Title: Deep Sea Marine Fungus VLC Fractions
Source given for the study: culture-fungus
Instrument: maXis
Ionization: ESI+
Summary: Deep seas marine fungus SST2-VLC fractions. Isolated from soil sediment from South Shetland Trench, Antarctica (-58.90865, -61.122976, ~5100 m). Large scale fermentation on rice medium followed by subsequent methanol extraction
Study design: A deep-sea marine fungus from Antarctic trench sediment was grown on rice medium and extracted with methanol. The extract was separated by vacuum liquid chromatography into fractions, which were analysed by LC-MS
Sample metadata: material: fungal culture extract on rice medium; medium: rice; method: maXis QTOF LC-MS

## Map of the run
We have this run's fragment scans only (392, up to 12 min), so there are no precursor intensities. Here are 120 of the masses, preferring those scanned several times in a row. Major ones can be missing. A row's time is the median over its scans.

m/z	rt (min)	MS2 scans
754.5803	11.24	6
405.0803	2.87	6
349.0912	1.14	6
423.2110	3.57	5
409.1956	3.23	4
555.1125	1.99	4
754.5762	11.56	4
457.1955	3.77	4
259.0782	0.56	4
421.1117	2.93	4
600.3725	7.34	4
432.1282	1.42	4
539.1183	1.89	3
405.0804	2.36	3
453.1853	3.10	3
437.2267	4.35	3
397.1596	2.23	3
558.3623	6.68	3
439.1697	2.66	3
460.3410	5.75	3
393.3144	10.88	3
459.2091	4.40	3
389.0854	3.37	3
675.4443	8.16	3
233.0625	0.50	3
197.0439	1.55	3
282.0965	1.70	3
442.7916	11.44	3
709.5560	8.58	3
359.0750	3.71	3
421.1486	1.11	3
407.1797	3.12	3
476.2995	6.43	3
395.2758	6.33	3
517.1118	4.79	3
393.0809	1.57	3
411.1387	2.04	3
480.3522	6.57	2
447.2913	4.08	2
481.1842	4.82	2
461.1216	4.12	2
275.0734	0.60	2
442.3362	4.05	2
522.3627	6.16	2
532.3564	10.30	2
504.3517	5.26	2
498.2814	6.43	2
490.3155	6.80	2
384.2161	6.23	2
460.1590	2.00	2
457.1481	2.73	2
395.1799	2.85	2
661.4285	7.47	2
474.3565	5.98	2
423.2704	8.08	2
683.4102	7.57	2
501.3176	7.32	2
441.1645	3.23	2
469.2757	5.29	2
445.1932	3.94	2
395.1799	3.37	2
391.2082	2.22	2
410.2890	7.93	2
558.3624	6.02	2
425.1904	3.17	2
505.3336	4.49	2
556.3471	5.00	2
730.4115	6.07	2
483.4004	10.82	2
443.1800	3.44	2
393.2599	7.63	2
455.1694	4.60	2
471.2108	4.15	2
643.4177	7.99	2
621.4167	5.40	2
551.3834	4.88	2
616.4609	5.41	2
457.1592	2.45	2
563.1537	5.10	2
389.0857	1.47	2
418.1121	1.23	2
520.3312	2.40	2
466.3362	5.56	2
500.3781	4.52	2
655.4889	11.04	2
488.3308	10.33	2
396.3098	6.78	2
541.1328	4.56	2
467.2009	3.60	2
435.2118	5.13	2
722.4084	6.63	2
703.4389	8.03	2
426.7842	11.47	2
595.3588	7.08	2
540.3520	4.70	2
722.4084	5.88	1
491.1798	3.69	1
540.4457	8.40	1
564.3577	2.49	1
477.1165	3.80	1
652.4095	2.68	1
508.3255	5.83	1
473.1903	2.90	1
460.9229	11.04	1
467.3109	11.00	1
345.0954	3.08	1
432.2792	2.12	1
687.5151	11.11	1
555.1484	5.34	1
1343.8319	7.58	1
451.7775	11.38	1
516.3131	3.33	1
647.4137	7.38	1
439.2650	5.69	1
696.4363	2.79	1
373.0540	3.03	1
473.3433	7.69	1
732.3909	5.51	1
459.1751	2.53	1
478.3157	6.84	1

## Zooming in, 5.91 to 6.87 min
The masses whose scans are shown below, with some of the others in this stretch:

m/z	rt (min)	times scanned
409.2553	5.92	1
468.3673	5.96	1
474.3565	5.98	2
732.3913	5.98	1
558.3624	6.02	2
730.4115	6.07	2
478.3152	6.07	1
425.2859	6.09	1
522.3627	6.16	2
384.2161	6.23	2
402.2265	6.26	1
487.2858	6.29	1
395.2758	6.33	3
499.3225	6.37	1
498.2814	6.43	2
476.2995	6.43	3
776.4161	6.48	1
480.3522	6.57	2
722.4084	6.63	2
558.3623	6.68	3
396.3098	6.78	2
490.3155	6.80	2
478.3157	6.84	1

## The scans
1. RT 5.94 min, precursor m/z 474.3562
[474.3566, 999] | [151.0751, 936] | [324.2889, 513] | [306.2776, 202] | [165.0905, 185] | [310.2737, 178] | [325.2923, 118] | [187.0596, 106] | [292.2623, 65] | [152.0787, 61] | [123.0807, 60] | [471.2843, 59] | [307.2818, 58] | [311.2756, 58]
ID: Composition C29H48NO4+; not identified further. (p = 0.99).
Peak formulas, by exact mass: 474.3566 precursor; 324.2889 C20H38NO2+; 310.2737 C19H36NO2+; 306.2776 C20H36NO+; 292.2623 C19H34NO+; 165.0905 C10H13O2+; 151.0751 C9H11O2+; 123.0807 C8H11O+

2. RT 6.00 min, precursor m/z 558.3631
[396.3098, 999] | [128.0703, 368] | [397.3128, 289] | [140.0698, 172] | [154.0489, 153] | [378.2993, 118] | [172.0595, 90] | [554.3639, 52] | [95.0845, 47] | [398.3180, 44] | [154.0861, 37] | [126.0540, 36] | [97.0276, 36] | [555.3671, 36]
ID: C29H52NO9+; most likely C29H51NO9 as [M+H]+. No structure assigned. (p = 0.97). Class: Fatty Acyls.
Peak formulas, by exact mass: 396.3098 C23H42NO4+; 378.2993 C23H40NO3+; 172.0595 C7H10NO4+; 154.0489 C7H8NO3+; 140.0698 C7H10NO2+; 128.0703 C6H10NO2+; 95.0845 C7H11+

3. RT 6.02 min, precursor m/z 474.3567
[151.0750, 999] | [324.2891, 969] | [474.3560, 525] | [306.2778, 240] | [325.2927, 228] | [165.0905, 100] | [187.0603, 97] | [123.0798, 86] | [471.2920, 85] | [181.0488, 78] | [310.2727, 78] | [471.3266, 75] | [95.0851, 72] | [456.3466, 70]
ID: Composition C29H48NO4+; not identified further. (p = 0.99).
Peak formulas, by exact mass: 474.3560 precursor; 456.3466 C29H46NO3+ (H2O lost); 324.2891 C20H38NO2+; 310.2727 C19H36NO2+; 306.2778 C20H36NO+; 165.0905 C10H13O2+; 151.0750 C9H11O2+; 123.0798 C8H11O+; 95.0851 C7H11+

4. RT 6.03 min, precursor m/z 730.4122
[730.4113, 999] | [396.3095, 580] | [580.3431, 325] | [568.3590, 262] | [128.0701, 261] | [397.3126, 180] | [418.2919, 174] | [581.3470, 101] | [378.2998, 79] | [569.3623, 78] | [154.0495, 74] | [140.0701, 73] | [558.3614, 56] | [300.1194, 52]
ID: C38H61NNaO11+; most likely C38H61NO11 as [M+Na]+. No structure assigned. (p = 0.96).
Peak formulas, by exact mass: 730.4113 precursor; 580.3431 C29H51NNaO9+; 568.3590 C32H51NNaO6+; 558.3614 C29H52NO9+; 418.2919 C23H41NNaO4+; 396.3095 C23H42NO4+; 378.2998 C23H40NO3+; 300.1194 C15H19NNaO4+; 154.0495 C7H8NO3+; 140.0701 C7H10NO2+; 128.0701 C6H10NO2+

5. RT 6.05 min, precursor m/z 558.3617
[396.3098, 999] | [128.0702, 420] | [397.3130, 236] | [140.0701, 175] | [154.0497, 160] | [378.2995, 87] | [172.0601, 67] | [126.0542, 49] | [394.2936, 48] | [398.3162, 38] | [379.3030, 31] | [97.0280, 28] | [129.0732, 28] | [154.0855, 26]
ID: C29H52NO9+; most likely C29H51NO9 as [M+H]+. No structure assigned. (p = 0.99).
Peak formulas, by exact mass: 396.3098 C23H42NO4+; 394.2936 C23H40NO4+; 378.2995 C23H40NO3+; 172.0601 C7H10NO4+; 154.0497 C7H8NO3+; 140.0701 C7H10NO2+; 128.0702 C6H10NO2+; 126.0542 C6H8NO2+

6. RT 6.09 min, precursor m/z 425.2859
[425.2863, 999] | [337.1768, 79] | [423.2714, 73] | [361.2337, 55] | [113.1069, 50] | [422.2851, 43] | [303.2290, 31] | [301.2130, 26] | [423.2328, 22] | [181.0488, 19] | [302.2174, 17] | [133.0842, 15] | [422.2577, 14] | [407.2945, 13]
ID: Fragments with one fitting formula: 113.1069 C6H13N2+.

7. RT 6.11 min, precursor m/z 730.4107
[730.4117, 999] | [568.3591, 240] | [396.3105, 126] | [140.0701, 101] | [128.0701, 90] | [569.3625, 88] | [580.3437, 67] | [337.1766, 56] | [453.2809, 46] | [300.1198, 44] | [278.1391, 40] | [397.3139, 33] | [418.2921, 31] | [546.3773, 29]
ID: C38H61NNaO11+; most likely C38H61NO11 as [M+Na]+. No structure assigned. (p = 0.95).
Peak formulas, by exact mass: 730.4117 precursor; 580.3437 C29H51NNaO9+; 568.3591 C32H51NNaO6+; 546.3773 C32H52NO6+; 453.2809 C23H42NaO7+; 418.2921 C23H41NNaO4+; 396.3105 C23H42NO4+; 337.1766 C20H26NaO3+; 300.1198 C15H19NNaO4+; 140.0701 C7H10NO2+; 128.0701 C6H10NO2+

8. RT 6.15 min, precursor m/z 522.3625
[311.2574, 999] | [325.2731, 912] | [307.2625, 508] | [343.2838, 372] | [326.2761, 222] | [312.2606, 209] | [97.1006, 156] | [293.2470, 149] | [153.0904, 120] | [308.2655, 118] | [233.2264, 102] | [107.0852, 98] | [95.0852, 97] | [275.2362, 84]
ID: Fragments with one fitting formula: 107.0852 C8H11+, 97.1006 C7H13+, 95.0852 C7H11+.

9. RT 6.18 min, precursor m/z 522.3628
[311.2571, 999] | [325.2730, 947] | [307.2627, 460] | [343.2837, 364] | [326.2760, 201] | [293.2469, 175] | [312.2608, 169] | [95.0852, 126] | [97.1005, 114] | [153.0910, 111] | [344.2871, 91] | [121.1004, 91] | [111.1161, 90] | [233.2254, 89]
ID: Fragments with one fitting formula: 153.0910 C9H13O2+, 121.1004 C9H13+, 111.1161 C8H15+, 97.1005 C7H13+, 95.0852 C7H11+.

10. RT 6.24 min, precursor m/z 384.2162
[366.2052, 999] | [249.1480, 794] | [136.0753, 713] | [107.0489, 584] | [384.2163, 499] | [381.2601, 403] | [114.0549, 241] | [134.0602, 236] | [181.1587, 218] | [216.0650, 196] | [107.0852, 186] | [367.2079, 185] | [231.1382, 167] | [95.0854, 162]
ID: Composition C23H30NO4+; not identified further. (p = 0.99).
Peak formulas, by exact mass: 384.2163 precursor; 366.2052 C23H28NO3+ (H2O lost); 249.1480 C15H21O3+; 216.0650 C12H10NO3+; 181.1587 C12H21O+; 136.0753 C8H10NO+; 134.0602 C8H8NO+; 114.0549 C5H8NO2+; 107.0852 C8H11+; 107.0489 C7H7O+; 95.0854 C7H11+

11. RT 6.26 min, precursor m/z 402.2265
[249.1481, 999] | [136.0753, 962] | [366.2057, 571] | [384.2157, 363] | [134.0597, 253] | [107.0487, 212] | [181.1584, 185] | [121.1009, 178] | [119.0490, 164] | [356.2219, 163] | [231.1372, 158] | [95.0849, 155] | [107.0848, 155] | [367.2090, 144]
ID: Composition C23H32NO5+; not identified further. (p = 1.00).
Peak formulas, by exact mass: 384.2157 C23H30NO4+ (H2O lost); 366.2057 C23H28NO3+ (2 H2O lost); 356.2219 C22H30NO3+ (CH2O2 lost); 249.1481 C15H21O3+; 231.1372 C15H19O2+; 181.1584 C12H21O+; 136.0753 C8H10NO+; 134.0597 C8H8NO+; 121.1009 C9H13+; 119.0490 C8H7O+; 107.0848 C8H11+; 107.0487 C7H7O+; 95.0849 C7H11+

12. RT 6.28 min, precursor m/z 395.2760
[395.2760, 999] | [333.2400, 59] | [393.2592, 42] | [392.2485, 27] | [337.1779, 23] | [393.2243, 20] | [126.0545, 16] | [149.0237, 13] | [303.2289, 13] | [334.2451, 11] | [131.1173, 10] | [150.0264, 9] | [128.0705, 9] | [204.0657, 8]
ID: Fragments with one fitting formula: 131.1173 C6H15N2O+, 128.0705 C6H10NO2+, 126.0545 C6H8NO2+.

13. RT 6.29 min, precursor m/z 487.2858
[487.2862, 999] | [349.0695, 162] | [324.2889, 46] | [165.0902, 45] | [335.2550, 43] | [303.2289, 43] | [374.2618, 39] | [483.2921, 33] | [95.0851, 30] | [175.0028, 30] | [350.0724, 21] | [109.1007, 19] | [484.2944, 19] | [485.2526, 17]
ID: Fragments with one fitting formula: 109.1007 C8H13+, 95.0851 C7H11+.

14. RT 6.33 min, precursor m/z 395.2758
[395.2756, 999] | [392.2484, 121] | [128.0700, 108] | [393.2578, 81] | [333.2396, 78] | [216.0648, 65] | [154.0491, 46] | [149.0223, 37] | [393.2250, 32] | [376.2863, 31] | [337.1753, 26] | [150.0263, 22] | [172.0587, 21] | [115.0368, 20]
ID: Fragments with one fitting formula: 154.0491 C7H8NO3+, 149.0223 C8H5O3+, 128.0700 C6H10NO2+.

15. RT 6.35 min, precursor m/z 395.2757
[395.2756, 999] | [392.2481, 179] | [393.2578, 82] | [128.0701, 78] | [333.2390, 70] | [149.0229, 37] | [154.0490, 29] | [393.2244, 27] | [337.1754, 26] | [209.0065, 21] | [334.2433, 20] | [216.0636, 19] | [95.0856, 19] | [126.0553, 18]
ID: Fragments with one fitting formula: 154.0490 C7H8NO3+, 128.0701 C6H10NO2+, 95.0856 C7H11+.

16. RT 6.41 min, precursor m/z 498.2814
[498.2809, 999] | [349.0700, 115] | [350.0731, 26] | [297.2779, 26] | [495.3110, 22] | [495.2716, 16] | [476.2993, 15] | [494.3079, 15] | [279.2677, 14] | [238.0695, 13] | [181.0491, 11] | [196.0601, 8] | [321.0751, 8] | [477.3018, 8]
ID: Composition C27H41NNaO6+; not identified further. Another ion of the same compound would help confirm this.

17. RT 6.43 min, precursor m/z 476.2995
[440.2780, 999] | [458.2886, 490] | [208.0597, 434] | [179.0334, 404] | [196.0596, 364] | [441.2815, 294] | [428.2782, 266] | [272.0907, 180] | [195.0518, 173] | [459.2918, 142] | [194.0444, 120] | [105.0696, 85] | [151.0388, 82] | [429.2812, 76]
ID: Composition C27H42NO6+; not identified further. (p = 0.99).
Peak formulas, by exact mass: 458.2886 C27H40NO5+ (H2O lost); 440.2780 C27H38NO4+ (2 H2O lost); 428.2782 C26H38NO4+ (CH4O2 lost); 208.0597 C10H10NO4+; 196.0596 C9H10NO4+; 195.0518 C9H9NO4+•; 194.0444 C9H8NO4+; 151.0388 C8H7O3+; 105.0696 C8H9+

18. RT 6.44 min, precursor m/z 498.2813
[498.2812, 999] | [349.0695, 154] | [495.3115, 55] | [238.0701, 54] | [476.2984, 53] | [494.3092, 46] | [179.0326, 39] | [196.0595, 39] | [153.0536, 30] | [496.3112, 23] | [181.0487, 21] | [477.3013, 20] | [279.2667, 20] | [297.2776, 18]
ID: Composition C27H41NNaO6+; not identified further. Another ion of the same compound would help confirm this.

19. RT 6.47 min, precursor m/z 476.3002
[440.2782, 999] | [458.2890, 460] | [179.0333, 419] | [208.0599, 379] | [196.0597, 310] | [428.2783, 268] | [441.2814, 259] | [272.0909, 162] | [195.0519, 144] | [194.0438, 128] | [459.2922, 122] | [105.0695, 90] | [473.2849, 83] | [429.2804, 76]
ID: C27H42NO6+; most likely C27H41NO6 as [M+H]+. No structure assigned. (p = 0.86).
Peak formulas, by exact mass: 458.2890 C27H40NO5+ (H2O lost); 440.2782 C27H38NO4+ (2 H2O lost); 428.2783 C26H38NO4+ (CH4O2 lost); 208.0599 C10H10NO4+; 196.0597 C9H10NO4+; 195.0519 C9H9NO4+•; 194.0438 C9H8NO4+; 105.0695 C8H9+

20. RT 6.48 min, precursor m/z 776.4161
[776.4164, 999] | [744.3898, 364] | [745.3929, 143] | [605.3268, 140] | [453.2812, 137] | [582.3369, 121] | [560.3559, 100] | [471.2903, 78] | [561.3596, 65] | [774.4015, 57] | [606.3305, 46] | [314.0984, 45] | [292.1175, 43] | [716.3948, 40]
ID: Neutral losses: CH4O to 744.3898, C2H4O2 to 716.3948.

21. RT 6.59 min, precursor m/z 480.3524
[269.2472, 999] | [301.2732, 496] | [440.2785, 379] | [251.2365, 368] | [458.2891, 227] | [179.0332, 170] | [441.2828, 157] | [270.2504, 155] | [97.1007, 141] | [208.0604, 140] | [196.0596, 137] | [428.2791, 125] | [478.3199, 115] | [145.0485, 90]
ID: C24H50NO8+; most likely C24H46O8 as [M+NH4]+. No structure assigned. (p = 0.78).
Peak formulas, by exact mass: 301.2732 C18H37O3+; 269.2472 C17H33O2+; 251.2365 C17H31O+; 196.0596 C9H10NO4+; 145.0485 C6H9O4+; 97.1007 C7H13+

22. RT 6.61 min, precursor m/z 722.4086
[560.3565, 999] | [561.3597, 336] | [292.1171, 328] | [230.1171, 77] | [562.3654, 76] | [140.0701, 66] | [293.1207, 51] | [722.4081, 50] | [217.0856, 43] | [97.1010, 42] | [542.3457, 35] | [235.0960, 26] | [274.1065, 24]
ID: Neutral losses: C6H10O5 to 560.3565. Fragments with one fitting formula: 140.0701 C7H10NO2+.

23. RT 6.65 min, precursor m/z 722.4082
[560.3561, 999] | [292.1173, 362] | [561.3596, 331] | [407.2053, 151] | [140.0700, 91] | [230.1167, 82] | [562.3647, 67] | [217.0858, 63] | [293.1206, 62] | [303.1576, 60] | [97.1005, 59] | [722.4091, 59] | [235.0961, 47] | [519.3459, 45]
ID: Neutral losses: C6H10O5 to 560.3561. Fragments with one fitting formula: 140.0700 C7H10NO2+, 97.1005 C7H13+.

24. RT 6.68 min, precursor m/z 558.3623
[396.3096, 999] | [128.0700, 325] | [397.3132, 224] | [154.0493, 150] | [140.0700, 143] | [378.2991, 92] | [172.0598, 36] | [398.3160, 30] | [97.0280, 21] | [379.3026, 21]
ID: C29H52NO9+; most likely C29H51NO9 as [M+H]+. No structure assigned. (p = 0.99).
Peak formulas, by exact mass: 396.3096 C23H42NO4+; 378.2991 C23H40NO3+; 154.0493 C7H8NO3+; 140.0700 C7H10NO2+; 128.0700 C6H10NO2+

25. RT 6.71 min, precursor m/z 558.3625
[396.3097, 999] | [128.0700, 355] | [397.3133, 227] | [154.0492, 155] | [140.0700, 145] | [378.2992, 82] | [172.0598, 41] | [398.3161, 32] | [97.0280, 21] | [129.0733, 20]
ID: C29H52NO9+; most likely C29H51NO9 as [M+H]+. No structure assigned. (p = 0.99). Class: Fatty Acyls.
Peak formulas, by exact mass: 396.3097 C23H42NO4+; 378.2992 C23H40NO3+; 172.0598 C7H10NO4+; 154.0492 C7H8NO3+; 140.0700 C7H10NO2+; 128.0700 C6H10NO2+

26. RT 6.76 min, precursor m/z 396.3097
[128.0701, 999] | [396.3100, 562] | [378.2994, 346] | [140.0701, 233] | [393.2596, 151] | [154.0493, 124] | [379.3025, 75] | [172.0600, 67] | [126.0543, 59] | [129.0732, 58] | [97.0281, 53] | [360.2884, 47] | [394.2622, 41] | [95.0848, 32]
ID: Composition C23H42NO4+; not identified further. (p = 1.00).
Peak formulas, by exact mass: 396.3100 precursor; 378.2994 C23H40NO3+ (H2O lost); 360.2884 C23H38NO2+ (2 H2O lost); 172.0600 C7H10NO4+; 154.0493 C7H8NO3+; 140.0701 C7H10NO2+; 128.0701 C6H10NO2+; 126.0543 C6H8NO2+; 97.0281 C5H5O2+

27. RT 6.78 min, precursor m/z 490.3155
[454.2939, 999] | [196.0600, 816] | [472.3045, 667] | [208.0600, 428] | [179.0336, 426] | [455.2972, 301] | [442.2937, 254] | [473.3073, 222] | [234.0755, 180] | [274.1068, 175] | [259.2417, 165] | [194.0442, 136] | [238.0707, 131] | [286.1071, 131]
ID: C28H44NO6+; most likely C28H43NO6 as [M+H]+. No structure assigned. (p = 0.84).
Peak formulas, by exact mass: 472.3045 C28H42NO5+ (H2O lost); 454.2939 C28H40NO4+ (2 H2O lost); 442.2937 C27H40NO4+ (CH4O2 lost); 274.1068 C15H16NO4+; 259.2417 C19H31+; 238.0707 C11H12NO5+; 234.0755 C12H12NO4+; 208.0600 C10H10NO4+; 196.0600 C9H10NO4+; 194.0442 C9H8NO4+

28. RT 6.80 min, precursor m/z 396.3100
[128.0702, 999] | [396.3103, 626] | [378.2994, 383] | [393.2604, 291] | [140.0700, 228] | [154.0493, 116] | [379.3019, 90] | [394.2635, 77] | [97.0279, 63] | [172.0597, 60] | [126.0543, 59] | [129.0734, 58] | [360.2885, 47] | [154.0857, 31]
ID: Composition C23H42NO4+; not identified further. (p = 1.00).
Peak formulas, by exact mass: 396.3103 precursor; 378.2994 C23H40NO3+ (H2O lost); 360.2885 C23H38NO2+ (2 H2O lost); 172.0597 C7H10NO4+; 154.0493 C7H8NO3+; 140.0700 C7H10NO2+; 128.0702 C6H10NO2+; 126.0543 C6H8NO2+; 97.0279 C5H5O2+

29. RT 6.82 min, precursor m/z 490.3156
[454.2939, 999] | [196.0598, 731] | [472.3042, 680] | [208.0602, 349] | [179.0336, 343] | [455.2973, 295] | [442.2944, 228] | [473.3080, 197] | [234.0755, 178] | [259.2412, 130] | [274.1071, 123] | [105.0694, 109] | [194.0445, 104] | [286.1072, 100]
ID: Best ion formula, uncertain: C28H44NO6+. (p = 0.84).
Peak formulas, by exact mass: 472.3042 C28H42NO5+ (H2O lost); 454.2939 C28H40NO4+ (2 H2O lost); 442.2944 C27H40NO4+ (CH4O2 lost); 274.1071 C15H16NO4+; 259.2412 C19H31+; 234.0755 C12H12NO4+; 208.0602 C10H10NO4+; 196.0598 C9H10NO4+; 194.0445 C9H8NO4+; 105.0694 C8H9+

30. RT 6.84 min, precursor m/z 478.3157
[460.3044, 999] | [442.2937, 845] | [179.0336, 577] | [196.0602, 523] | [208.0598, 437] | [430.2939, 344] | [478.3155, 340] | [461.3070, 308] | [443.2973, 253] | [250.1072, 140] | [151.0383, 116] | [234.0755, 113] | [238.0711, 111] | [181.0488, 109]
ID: Best ion formula, uncertain: C27H44NO6+. (p = 0.80).
Peak formulas, by exact mass: 478.3155 precursor; 460.3044 C27H42NO5+ (H2O lost); 442.2937 C27H40NO4+ (2 H2O lost); 430.2939 C26H40NO4+ (CH4O2 lost); 250.1072 C13H16NO4+; 238.0711 C11H12NO5+; 234.0755 C12H12NO4+; 208.0598 C10H10NO4+; 196.0602 C9H10NO4+; 151.0383 C8H7O3+

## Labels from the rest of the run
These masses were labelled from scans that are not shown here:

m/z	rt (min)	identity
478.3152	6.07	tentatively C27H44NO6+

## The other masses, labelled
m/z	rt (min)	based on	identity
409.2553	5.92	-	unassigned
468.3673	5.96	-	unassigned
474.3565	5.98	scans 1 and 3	C29H48NO4+
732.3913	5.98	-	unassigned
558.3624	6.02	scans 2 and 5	probably C29H51NO9 [M+H]+
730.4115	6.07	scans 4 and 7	probably C38H61NO11 [M+Na]+
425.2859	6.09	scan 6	unassigned
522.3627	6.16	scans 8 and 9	unassigned
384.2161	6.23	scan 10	C23H30NO4+
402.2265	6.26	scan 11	C23H32NO5+
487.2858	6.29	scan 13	unassigned
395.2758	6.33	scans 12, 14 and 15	unassigned
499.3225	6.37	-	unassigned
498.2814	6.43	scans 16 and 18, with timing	probably [M+Na]+ of the molecule that gives 476.2995 (C27H41NO6)
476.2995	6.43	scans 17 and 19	probably C27H41NO6 [M+H]+
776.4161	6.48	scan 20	unassigned
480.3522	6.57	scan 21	probably C24H46O8 [M+NH4]+
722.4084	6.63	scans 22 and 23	unassigned
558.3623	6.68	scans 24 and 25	probably C29H51NO9 [M+H]+
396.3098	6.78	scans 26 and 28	C23H42NO4+
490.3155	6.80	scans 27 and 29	probably C28H43NO6 [M+H]+
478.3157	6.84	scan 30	tentatively C27H44NO6+

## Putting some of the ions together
- At 6.43 min, 2 masses probably come from one molecule, C27H41NO6: 476.2995 [M+H]+ and 498.2814 [M+Na]+.